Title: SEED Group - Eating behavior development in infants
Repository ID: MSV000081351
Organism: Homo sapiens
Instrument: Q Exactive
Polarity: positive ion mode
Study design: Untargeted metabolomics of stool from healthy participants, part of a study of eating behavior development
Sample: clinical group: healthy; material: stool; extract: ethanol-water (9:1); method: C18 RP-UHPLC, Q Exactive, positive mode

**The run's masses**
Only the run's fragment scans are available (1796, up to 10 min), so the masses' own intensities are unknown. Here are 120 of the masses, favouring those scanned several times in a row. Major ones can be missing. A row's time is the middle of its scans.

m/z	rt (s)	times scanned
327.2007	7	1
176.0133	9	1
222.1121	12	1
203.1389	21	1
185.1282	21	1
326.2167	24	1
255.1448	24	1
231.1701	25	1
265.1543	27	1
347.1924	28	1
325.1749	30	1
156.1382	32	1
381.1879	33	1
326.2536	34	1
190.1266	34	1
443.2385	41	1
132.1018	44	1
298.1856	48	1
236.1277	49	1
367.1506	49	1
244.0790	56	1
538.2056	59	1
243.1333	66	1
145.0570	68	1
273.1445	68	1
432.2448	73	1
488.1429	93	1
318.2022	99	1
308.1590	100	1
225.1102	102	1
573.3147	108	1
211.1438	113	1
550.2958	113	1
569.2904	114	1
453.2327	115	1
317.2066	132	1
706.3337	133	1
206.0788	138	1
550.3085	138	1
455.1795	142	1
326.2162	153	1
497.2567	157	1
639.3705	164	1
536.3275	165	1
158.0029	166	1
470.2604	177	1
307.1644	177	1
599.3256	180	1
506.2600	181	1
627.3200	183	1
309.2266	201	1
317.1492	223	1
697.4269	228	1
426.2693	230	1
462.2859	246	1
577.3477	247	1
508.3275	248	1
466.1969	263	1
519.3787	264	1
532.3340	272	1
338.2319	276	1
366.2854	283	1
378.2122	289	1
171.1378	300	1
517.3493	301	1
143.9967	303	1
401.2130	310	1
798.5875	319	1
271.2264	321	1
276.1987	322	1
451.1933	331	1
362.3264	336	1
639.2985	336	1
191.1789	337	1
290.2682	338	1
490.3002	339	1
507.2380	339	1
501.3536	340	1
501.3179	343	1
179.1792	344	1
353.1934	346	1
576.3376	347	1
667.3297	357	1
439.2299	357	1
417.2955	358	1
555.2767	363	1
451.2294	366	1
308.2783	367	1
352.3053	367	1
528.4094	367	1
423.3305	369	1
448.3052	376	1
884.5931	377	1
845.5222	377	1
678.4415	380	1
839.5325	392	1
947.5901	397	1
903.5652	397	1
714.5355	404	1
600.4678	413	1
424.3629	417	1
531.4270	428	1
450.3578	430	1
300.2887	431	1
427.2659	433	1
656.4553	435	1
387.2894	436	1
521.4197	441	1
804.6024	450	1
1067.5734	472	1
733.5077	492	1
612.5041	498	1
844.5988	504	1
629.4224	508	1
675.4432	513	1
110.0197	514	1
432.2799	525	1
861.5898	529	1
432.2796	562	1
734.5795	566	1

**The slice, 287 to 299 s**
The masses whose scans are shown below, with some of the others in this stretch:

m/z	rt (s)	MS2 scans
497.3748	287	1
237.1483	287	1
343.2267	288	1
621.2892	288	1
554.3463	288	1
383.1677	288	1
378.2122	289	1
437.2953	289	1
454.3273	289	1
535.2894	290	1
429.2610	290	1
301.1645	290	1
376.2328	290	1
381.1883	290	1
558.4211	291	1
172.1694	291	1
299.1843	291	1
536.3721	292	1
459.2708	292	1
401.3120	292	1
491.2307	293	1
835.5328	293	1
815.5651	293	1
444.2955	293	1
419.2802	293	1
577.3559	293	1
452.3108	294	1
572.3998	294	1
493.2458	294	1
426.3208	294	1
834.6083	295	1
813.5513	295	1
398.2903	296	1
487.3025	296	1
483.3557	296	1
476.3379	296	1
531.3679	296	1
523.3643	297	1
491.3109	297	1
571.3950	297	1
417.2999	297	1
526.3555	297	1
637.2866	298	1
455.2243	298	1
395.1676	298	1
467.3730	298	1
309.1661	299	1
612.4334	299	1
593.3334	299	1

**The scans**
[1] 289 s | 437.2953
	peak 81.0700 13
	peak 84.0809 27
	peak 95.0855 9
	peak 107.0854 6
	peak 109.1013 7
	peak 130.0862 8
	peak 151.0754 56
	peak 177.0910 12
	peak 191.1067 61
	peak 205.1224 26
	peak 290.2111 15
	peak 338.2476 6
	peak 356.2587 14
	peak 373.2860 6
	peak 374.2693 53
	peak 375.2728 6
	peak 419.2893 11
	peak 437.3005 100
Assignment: Small ions: 130.0862 C6H12NO2+, 109.1013 C8H13+, 107.0854 C8H11+, 95.0855 C7H11+, 84.0809 C5H10N+, 81.0700 C6H9+. Often a marker: 84.0809 (lysine or pipecolate immonium); isomers are possible. No formula scored well. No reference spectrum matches.

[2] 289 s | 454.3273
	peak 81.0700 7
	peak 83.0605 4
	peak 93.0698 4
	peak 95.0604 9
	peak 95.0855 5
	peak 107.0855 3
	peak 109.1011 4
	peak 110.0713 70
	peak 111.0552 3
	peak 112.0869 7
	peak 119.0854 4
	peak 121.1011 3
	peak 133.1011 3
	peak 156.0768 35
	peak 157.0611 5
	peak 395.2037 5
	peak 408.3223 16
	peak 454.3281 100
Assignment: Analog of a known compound (CCCCCCCCCCCCCCCCCC(=O)NC(Cc1c[nH]cn1)C(=O)O); mass difference +31.9898, +O2. So [M+H]+ of C24H43N3O5. Likely change: two more oxygens. Treat the relationship as a lead only.
Peak assignments:
- 81.0700 C6H9+
- 83.0605 C4H7N2+
- 93.0698 C7H9+
- 95.0604 C5H7N2+
- 95.0855 C7H11+
- 107.0855 C8H11+
- 109.1011 C8H13+
- 110.0713 C5H8N3+
- 119.0854 C9H11+
- 121.1011 C9H13+
- 156.0768 C6H10N3O2+
- 408.3223 C23H42N3O3+ (CH2O2 lost)
- 454.3281 C24H44N3O5+ (precursor)

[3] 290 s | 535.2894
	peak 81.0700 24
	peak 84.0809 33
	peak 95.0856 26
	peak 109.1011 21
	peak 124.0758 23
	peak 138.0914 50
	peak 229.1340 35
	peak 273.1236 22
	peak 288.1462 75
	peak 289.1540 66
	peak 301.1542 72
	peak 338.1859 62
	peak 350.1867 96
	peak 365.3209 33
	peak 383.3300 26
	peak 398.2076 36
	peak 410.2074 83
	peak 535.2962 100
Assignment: Small ions: 138.0914 C8H12NO+, 124.0758 C7H10NO+, 109.1011 C8H13+, 95.0856 C7H11+, 84.0809 C5H10N+, 81.0700 C6H9+. Often a marker: 84.0809 (lysine or pipecolate immonium); isomers are possible. No formula scored well. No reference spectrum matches.

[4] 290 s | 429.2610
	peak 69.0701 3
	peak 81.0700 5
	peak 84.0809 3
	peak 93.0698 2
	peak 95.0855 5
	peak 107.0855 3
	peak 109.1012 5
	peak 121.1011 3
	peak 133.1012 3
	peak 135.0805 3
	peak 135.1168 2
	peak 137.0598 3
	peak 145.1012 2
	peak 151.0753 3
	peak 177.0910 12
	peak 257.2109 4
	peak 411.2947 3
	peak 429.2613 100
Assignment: Small ions: 145.1012 C11H13+, 135.1168 C10H15+, 135.0805 C9H11O+, 121.1011 C9H13+, 109.1012 C8H13+, 107.0855 C8H11+, 95.0855 C7H11+, 93.0698 C7H9+, 84.0809 C5H10N+, 81.0700 C6H9+, 69.0701 C5H9+. Often a marker: 84.0809 (lysine or pipecolate immonium); isomers are possible. No formula scored well. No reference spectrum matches.

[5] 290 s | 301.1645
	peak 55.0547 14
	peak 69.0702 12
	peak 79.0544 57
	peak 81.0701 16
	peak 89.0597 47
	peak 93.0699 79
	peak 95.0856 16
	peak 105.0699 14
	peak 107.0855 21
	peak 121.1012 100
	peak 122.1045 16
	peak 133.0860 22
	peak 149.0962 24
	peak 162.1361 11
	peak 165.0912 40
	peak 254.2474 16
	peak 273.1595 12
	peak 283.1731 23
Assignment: Ion C15H25O6+, likely [M+H]+ of C15H24O6; structure open. This scan alone may not settle the call. Estimated probability 0.84.
Peak assignments:
- 55.0547 C4H7+
- 69.0702 C5H9+
- 79.0544 C6H7+
- 81.0701 C6H9+
- 89.0597 C4H9O2+
- 93.0699 C7H9+
- 95.0856 C7H11+
- 105.0699 C8H9+
- 107.0855 C8H11+
- 121.1012 C9H13+
- 149.0962 C10H13O+
- 165.0912 C10H13O2+

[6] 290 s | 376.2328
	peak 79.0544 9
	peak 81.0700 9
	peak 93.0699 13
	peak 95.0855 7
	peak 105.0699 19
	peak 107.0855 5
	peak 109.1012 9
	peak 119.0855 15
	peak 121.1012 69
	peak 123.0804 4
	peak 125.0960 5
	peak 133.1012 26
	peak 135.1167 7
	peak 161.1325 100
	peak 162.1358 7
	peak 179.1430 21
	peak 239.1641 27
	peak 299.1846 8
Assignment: Ion C18H34NO7+, likely [M+NH4]+ of C18H30O7; structure open. Estimated probability 1.00.
Peak assignments:
- 79.0544 C6H7+
- 81.0700 C6H9+
- 93.0699 C7H9+
- 95.0855 C7H11+
- 105.0699 C8H9+
- 107.0855 C8H11+
- 109.1012 C8H13+
- 119.0855 C9H11+
- 121.1012 C9H13+
- 123.0804 C8H11O+
- 125.0960 C8H13O+
- 135.1167 C10H15+
- 161.1325 C12H17+
- 179.1430 C12H19O+
- 239.1641 C14H23O3+
- 299.1846 C16H27O5+ (C2H7NO2 lost)

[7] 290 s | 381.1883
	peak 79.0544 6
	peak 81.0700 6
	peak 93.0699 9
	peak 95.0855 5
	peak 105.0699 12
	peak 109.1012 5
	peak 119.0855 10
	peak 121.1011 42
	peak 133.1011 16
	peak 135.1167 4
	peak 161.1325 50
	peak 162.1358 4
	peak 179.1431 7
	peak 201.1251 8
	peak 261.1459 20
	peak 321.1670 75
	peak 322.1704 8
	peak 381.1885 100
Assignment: Appears at about the same time as scan 6, and the two masses fit one molecule, C18H30O7, as [M+NH4]+ there and [M+Na]+ here. So this ion is probably C18H30NaO7+.
Peak assignments:
- 79.0544 C6H7+
- 81.0700 C6H9+
- 93.0699 C7H9+
- 95.0855 C7H11+
- 105.0699 C8H9+
- 109.1012 C8H13+
- 119.0855 C9H11+
- 121.1011 C9H13+
- 135.1167 C10H15+
- 161.1325 C12H17+
- 179.1431 C12H19O+
- 201.1251 C12H18NaO+
- 261.1459 C14H22NaO3+
- 321.1670 C16H26NaO5+ (C2H4O2 lost)
- 381.1885 C18H30NaO7+ (precursor)

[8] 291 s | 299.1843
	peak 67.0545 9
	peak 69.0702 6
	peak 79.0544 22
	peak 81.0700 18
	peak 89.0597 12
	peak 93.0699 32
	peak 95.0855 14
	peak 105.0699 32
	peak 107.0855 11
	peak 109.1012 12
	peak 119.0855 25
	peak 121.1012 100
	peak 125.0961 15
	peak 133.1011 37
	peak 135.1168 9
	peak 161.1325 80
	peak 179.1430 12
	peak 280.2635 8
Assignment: Ion C16H27O5+, likely [M+H]+ of C16H26O5; structure open. Estimated probability 0.75.
Peak assignments:
- 67.0545 C5H7+
- 69.0702 C5H9+
- 79.0544 C6H7+
- 81.0700 C6H9+
- 89.0597 C4H9O2+
- 93.0699 C7H9+
- 95.0855 C7H11+
- 105.0699 C8H9+
- 107.0855 C8H11+
- 109.1012 C8H13+
- 119.0855 C9H11+
- 121.1012 C9H13+
- 125.0961 C8H13O+
- 135.1168 C10H15+
- 161.1325 C12H17+
- 179.1430 C12H19O+

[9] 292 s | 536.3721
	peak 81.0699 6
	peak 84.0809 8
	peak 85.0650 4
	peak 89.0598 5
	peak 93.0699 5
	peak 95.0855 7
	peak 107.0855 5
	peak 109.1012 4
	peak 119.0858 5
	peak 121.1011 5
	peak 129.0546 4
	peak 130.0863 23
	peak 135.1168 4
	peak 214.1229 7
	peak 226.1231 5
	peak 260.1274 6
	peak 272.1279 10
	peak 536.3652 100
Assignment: Small ions: 135.1168 C10H15+, 130.0863 C6H12NO2+, 129.0546 C6H9O3+, 121.1011 C9H13+, 119.0858 C9H11+, 109.1012 C8H13+, 107.0855 C8H11+, 95.0855 C7H11+, 93.0699 C7H9+, 89.0598 C4H9O2+, 85.0650 C5H9O+, 84.0809 C5H10N+, 81.0699 C6H9+. Often a marker: 89.0598 (polyethylene glycol unit), 84.0809 (lysine or pipecolate immonium); isomers are possible. Tentative formulas, best first: C27H55NO7P+, score 0.14. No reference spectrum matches.

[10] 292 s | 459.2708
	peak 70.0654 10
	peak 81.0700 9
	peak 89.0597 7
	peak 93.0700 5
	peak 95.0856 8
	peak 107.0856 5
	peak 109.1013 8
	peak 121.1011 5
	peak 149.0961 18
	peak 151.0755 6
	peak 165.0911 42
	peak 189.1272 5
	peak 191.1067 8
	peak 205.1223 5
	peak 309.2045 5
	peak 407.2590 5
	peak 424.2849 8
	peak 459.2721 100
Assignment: Small ions: 149.0961 C10H13O+, 121.1011 C9H13+, 109.1013 C8H13+, 107.0856 C8H11+, 95.0856 C7H11+, 93.0700 C7H9+, 89.0597 C4H9O2+, 81.0700 C6H9+, 70.0654 C4H8N+. Often a marker: 89.0597 (polyethylene glycol unit), 70.0654 (proline immonium); isomers are possible. Tentative formulas, best first: C22H39N2O8+, score 0.44. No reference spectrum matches.

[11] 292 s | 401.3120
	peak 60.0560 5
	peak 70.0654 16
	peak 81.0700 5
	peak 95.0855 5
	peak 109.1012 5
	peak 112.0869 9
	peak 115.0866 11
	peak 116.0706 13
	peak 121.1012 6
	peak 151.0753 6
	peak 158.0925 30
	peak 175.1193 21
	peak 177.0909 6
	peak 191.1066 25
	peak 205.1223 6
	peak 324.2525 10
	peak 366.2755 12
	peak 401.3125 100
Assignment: [M+H]+ of C20H40N4O4; a weak lead is 3-hydroxytetradecanoyl arginine, CCCCCCCCCCCC(O)CC(=O)NC(CCCNC(=N)N)C(=O)O or something close to it. The candidate was generated in silico. Estimated probability 0.56. Likely class: Carboxylic acids and derivatives.
Peak assignments:
- 70.0654 C4H8N+
- 81.0700 C6H9+
- 95.0855 C7H11+
- 109.1012 C8H13+
- 112.0869 C5H10N3+
- 115.0866 C5H11N2O+
- 116.0706 C5H10NO2+
- 121.1012 C9H13+
- 151.0753 C9H11O2+
- 158.0925 C6H12N3O2+
- 175.1193 C6H15N4O2+
- 177.0909 C11H13O2+
- 191.1066 C12H15O2+
- 205.1223 C13H17O2+
- 324.2525 C19H34NO3+ (CH7N3O lost)
- 366.2755 C20H36N3O3+ (H2O + NH3 lost)
- 401.3125 C20H41N4O4+ (precursor)

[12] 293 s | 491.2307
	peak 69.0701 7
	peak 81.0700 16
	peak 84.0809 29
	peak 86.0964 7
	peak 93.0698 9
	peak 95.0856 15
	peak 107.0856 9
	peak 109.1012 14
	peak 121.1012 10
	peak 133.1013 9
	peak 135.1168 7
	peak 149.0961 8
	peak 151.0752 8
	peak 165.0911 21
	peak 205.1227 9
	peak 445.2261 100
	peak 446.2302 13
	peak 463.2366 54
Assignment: Mass differences fit CO to 463.2366, CH2O2 to 445.2261. Small ions: 149.0961 C10H13O+, 135.1168 C10H15+, 121.1012 C9H13+, 109.1012 C8H13+, 107.0856 C8H11+, 95.0856 C7H11+, 93.0698 C7H9+, 86.0964 C5H12N+, 84.0809 C5H10N+, 81.0700 C6H9+, 69.0701 C5H9+. Often a marker: 84.0809 (lysine or pipecolate immonium); isomers are possible. Tentative formulas, best first: C32H31N2O3+, score 0.13. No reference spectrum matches.

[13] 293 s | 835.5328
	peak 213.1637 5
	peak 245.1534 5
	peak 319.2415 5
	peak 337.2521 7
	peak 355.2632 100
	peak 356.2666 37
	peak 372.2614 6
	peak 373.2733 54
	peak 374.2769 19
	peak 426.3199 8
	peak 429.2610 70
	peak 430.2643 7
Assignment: Ion C48H76NaO10+, likely [2M+Na]+ of C24H38O5; structure open. This ion alone may not settle the call. Estimated probability 0.75.
Peak assignments:
- 213.1637 C16H21+
- 245.1534 C16H21O2+
- 319.2415 C24H31+
- 337.2521 C24H33O+
- 355.2632 C24H35O2+
- 373.2733 C24H37O3+
- 429.2610 C24H38NaO5+

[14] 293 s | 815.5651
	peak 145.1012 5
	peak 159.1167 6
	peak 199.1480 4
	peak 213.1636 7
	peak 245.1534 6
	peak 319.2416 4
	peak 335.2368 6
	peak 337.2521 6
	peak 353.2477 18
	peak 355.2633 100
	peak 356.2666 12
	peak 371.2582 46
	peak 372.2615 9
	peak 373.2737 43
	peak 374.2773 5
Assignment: Small ions: 159.1167 C12H15+, 145.1012 C11H13+. No formula scored well. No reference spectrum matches.

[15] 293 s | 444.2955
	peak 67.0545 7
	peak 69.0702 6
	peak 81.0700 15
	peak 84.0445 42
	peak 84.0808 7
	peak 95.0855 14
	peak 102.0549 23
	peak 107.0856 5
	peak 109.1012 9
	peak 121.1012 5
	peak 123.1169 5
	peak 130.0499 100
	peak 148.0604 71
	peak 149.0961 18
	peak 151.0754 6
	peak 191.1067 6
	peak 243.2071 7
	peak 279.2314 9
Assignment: [M+H]+ of C23H41NO7; a weak lead is 2-(17-carboxyheptadecanoylamino)pentanedioic acid, O=C(O)CCCCCCCCCCCCCCCCC(=O)NC(CCC(=O)O)C(=O)O or something close to it. Estimated probability 0.52. Likely class: Carboxylic acids and derivatives.
Peak assignments:
- 67.0545 C5H7+
- 69.0702 C5H9+
- 81.0700 C6H9+
- 84.0445 C4H6NO+
- 84.0808 C5H10N+
- 95.0855 C7H11+
- 102.0549 C4H8NO2+
- 107.0856 C8H11+
- 109.1012 C8H13+
- 121.1012 C9H13+
- 123.1169 C9H15+
- 130.0499 C5H8NO3+
- 148.0604 C5H10NO4+
- 149.0961 C10H13O+
- 151.0754 C9H11O2+
- 191.1067 C12H15O2+
- 279.2314 C18H31O2+
Structure candidates for C23H41NO7 [M+H]+, most likely first:
- 2-(17-carboxyheptadecanoylamino)pentanedioic acid, O=C(O)CCCCCCCCCCCCCCCCC(=O)NC(CCC(=O)O)C(=O)O: 0.17
- O=C(O)CCC(NC(=O)CCCCCCCC1OC1CCCCCCCCO)C(=O)O (in silico): 0.05
- CCCCCCC(O)CC1OC1CCCCCCCC(=O)NC(CCC(=O)O)C(=O)O (in silico): 0.04
- other: 0.74

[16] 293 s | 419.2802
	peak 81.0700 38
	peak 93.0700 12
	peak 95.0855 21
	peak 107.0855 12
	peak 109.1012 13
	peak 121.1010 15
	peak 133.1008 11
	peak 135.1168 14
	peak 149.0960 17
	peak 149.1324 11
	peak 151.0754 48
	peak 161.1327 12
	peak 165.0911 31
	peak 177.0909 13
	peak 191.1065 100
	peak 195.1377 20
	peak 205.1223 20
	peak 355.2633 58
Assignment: The ion is C25H39O5+. Estimated probability 0.99.
Peak assignments:
- 81.0700 C6H9+
- 93.0700 C7H9+
- 95.0855 C7H11+
- 107.0855 C8H11+
- 109.1012 C8H13+
- 121.1010 C9H13+
- 135.1168 C10H15+
- 149.0960 C10H13O+
- 149.1324 C11H17+
- 151.0754 C9H11O2+
- 161.1327 C12H17+
- 165.0911 C10H13O2+
- 177.0909 C11H13O2+
- 191.1065 C12H15O2+
- 195.1377 C12H19O2+
- 205.1223 C13H17O2+
- 355.2633 C24H35O2+ (CH2O2 + H2O lost)

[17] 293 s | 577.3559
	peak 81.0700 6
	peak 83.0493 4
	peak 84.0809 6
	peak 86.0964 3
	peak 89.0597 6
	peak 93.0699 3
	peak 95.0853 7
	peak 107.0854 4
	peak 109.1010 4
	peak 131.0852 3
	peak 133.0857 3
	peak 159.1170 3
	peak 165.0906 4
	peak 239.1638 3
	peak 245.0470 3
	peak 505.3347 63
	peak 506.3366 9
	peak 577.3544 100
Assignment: Small ions: 109.1010 C8H13+, 107.0854 C8H11+, 95.0853 C7H11+, 89.0597 C4H9O2+, 84.0809 C5H10N+, 83.0493 C5H7O+, 81.0700 C6H9+. No formula scored well. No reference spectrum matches.

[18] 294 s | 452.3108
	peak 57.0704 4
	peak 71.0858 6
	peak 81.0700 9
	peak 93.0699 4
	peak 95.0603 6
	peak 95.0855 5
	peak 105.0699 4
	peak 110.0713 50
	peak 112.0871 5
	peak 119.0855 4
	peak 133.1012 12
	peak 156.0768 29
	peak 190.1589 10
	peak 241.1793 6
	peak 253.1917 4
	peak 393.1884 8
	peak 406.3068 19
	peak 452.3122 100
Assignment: Ion C24H42N3O5+, likely [M+H]+ of C24H41N3O5; structure open. Estimated probability 0.76.
Peak assignments:
- 57.0704 C4H9+
- 71.0858 C5H11+
- 81.0700 C6H9+
- 93.0699 C7H9+
- 95.0603 C5H7N2+
- 95.0855 C7H11+
- 105.0699 C8H9+
- 110.0713 C5H8N3+
- 112.0871 C5H10N3+
- 119.0855 C9H11+
- 156.0768 C6H10N3O2+
- 190.1589 C13H20N+
- 241.1793 C14H25O3+
- 253.1917 C14H25N2O2+
- 406.3068 C23H40N3O3+ (CH2O2 lost)
- 452.3122 C24H42N3O5+ (precursor)
Structure candidates for C24H41N3O5 [M+H]+, most likely first:
- O=C(O)CCCCCCCCCCCCCCCCC(=O)NC(Cc1cnc[nH]1)C(=O)O (in silico): 0.11
- other: 0.89

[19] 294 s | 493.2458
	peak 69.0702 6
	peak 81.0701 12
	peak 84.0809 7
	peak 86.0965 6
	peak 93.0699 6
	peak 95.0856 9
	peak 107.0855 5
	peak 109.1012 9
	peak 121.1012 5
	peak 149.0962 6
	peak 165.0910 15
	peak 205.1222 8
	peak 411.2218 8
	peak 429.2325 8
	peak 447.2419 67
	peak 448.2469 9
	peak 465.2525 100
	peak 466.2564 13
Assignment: Mass differences fit CO to 465.2525, CH2O2 to 447.2419. Small ions: 149.0962 C10H13O+, 121.1012 C9H13+, 109.1012 C8H13+, 107.0855 C8H11+, 95.0856 C7H11+, 93.0699 C7H9+, 86.0965 C5H12N+, 84.0809 C5H10N+, 81.0701 C6H9+, 69.0702 C5H9+. No formula scored well. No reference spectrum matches.

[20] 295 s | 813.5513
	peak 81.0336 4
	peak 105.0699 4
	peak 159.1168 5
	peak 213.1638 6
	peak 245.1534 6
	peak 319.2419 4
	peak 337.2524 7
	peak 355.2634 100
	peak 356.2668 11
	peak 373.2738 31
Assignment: Appears at about the same time as scan 13, and the two masses fit one molecule, C24H38O5, as [2M+Na]+ there and [2M+H]+ here. So this ion is probably C48H77O10+.
Peak assignments:
- 81.0336 C5H5O+
- 105.0699 C8H9+
- 159.1168 C12H15+
- 213.1638 C16H21+
- 245.1534 C16H21O2+
- 319.2419 C24H31+
- 337.2524 C24H33O+
- 355.2634 C24H35O2+
- 373.2738 C24H37O3+

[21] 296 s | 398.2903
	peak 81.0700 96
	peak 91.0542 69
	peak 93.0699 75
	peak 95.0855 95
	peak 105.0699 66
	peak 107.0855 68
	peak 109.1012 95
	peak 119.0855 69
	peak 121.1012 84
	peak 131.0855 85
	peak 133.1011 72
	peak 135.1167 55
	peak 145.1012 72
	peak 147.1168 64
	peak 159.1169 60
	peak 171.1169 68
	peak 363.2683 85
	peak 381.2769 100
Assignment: The ion is C22H40NO5+. Estimated probability 0.98.
Peak assignments:
- 81.0700 C6H9+
- 91.0542 C7H7+
- 93.0699 C7H9+
- 95.0855 C7H11+
- 105.0699 C8H9+
- 107.0855 C8H11+
- 109.1012 C8H13+
- 119.0855 C9H11+
- 121.1012 C9H13+
- 131.0855 C10H11+
- 135.1167 C10H15+
- 145.1012 C11H13+
- 147.1168 C11H15+
- 159.1169 C12H15+
- 171.1169 C13H15+

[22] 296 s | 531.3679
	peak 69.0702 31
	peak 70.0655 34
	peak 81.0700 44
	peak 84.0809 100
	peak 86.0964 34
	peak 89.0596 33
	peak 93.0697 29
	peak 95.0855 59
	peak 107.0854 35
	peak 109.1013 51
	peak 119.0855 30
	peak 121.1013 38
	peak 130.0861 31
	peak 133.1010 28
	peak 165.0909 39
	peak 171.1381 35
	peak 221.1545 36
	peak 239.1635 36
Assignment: Small ions: 171.1381 C10H19O2+, 121.1013 C9H13+, 119.0855 C9H11+, 109.1013 C8H13+, 107.0854 C8H11+, 95.0855 C7H11+, 93.0697 C7H9+, 89.0596 C4H9O2+, 86.0964 C5H12N+, 84.0809 C5H10N+, 81.0700 C6H9+, 70.0655 C4H8N+, 69.0702 C5H9+. Often a marker: 89.0596 (polyethylene glycol unit), 86.0964 (leucine or isoleucine immonium), 84.0809 (lysine or pipecolate immonium); isomers are possible. No formula scored well. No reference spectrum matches.

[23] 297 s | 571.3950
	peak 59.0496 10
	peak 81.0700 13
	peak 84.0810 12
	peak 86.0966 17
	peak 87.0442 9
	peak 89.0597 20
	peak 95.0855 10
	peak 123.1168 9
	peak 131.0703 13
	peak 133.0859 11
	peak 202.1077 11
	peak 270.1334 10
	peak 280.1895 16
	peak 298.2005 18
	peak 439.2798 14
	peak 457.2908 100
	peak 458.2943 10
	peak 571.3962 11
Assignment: Tentative composition C30H55N2O8+. Estimated probability 0.80.
Peak assignments:
- 59.0496 C3H7O+
- 81.0700 C6H9+
- 84.0810 C5H10N+
- 86.0966 C5H12N+
- 87.0442 C4H7O2+
- 95.0855 C7H11+
- 123.1168 C9H15+
- 131.0703 C6H11O3+
- 202.1077 C9H16NO4+
- 270.1334 C13H20NO5+
- 280.1895 C16H26NO3+
- 298.2005 C16H28NO4+
- 439.2798 C23H39N2O6+
- 457.2908 C23H41N2O7+
- 571.3962 C30H55N2O8+ (precursor)

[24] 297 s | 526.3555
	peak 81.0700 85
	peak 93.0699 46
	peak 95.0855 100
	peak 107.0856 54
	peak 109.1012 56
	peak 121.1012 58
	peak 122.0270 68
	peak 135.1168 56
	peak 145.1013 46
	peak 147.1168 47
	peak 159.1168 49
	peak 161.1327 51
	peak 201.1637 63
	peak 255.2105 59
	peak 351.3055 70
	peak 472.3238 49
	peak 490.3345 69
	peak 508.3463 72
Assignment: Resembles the [M+H]+ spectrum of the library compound (CC(CCCNC(CS)C(=O)O)C1CCC2C3C(O)CC4CC(O)CCC4(C)C3CC(O)C12C, m/z 498.3248); the precursor differs by +C2H4. So [M+H]+ of C29H51NO5S. The scaffold is a hypothesis.
Peak assignments:
- 81.0700 C6H9+
- 93.0699 C7H9+
- 95.0855 C7H11+
- 107.0856 C8H11+
- 109.1012 C8H13+
- 121.1012 C9H13+
- 135.1168 C10H15+
- 145.1013 C11H13+
- 147.1168 C11H15+
- 159.1168 C12H15+
- 161.1327 C12H17+
- 201.1637 C15H21+
- 255.2105 C19H27+
- 351.3055 C26H39+
- 472.3238 C29H46NO2S+ (3 H2O lost)
- 490.3345 C29H48NO3S+ (2 H2O lost)
- 508.3463 C29H50NO4S+ (H2O lost)

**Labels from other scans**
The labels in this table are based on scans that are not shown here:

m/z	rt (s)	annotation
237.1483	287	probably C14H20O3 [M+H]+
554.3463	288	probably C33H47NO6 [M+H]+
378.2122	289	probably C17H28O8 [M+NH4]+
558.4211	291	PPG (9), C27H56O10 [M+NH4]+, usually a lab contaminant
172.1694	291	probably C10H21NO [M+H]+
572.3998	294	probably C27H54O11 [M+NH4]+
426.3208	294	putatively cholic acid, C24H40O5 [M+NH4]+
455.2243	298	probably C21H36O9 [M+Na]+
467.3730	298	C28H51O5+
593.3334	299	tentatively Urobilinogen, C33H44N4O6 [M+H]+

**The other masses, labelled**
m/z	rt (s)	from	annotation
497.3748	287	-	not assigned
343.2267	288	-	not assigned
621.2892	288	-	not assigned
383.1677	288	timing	probably [M+Na]+ of the molecule that gives 378.2122 (C17H28O8)
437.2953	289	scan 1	not assigned
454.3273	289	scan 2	probably C24H43N3O5 [M+H]+
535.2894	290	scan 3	not assigned
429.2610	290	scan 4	not assigned
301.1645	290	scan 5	probably C15H24O6 [M+H]+
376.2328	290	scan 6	probably C18H30O7 [M+NH4]+
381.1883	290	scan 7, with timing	probably [M+Na]+ of the molecule that gives 376.2328 (C18H30O7)
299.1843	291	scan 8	probably C16H26O5 [M+H]+
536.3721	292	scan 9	not assigned
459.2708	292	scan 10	not assigned
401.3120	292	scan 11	tentatively 3-hydroxytetradecanoyl arginine or an isomer, C20H40N4O4 [M+H]+
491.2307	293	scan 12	not assigned
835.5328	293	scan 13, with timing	probably [2M+Na]+ of the molecule that gives 813.5513 (C24H38O5)
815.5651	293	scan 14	not assigned
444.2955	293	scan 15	tentatively 2-(17-carboxyheptadecanoylamino)pentanedioic acid or an isomer, C23H41NO7 [M+H]+
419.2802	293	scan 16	C25H39O5+
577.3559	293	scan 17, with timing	probably [M+Na]+ of the molecule that gives 572.3998 (C27H54O11)
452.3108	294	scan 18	probably C24H41N3O5 [M+H]+
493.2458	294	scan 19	not assigned
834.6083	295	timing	probably [2M+NH4]+ of the molecule that gives 426.3208 (putatively cholic acid)
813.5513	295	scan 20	probably C24H38O5 [2M+H]+
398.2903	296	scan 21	C22H40NO5+
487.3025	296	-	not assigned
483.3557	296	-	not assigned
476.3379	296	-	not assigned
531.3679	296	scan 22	not assigned
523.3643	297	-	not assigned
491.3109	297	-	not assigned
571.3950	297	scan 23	tentatively C30H55N2O8+
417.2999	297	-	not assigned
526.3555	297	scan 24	probably C29H51NO5S [M+H]+
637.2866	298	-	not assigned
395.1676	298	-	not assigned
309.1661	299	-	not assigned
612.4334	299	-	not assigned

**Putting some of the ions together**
- At 289 s, 2 masses probably come from one molecule, C17H28O8: 378.2122 [M+NH4]+ and 383.1677 [M+Na]+.
- At 290 s, 2 masses probably come from one molecule, C18H30O7: 376.2328 [M+NH4]+ and 381.1883 [M+Na]+.
- At 294 s, 2 masses probably come from one molecule, C27H54O11: 572.3998 [M+NH4]+ and 577.3559 [M+Na]+.
- At 294 s, 2 masses probably come from one molecule, putatively cholic acid (C24H40O5): 426.3208 [M+NH4]+ and 834.6083 [2M+NH4]+.
- At 295 s, 2 masses probably come from one molecule, C24H38O5: 813.5513 [2M+H]+ and 835.5328 [2M+Na]+.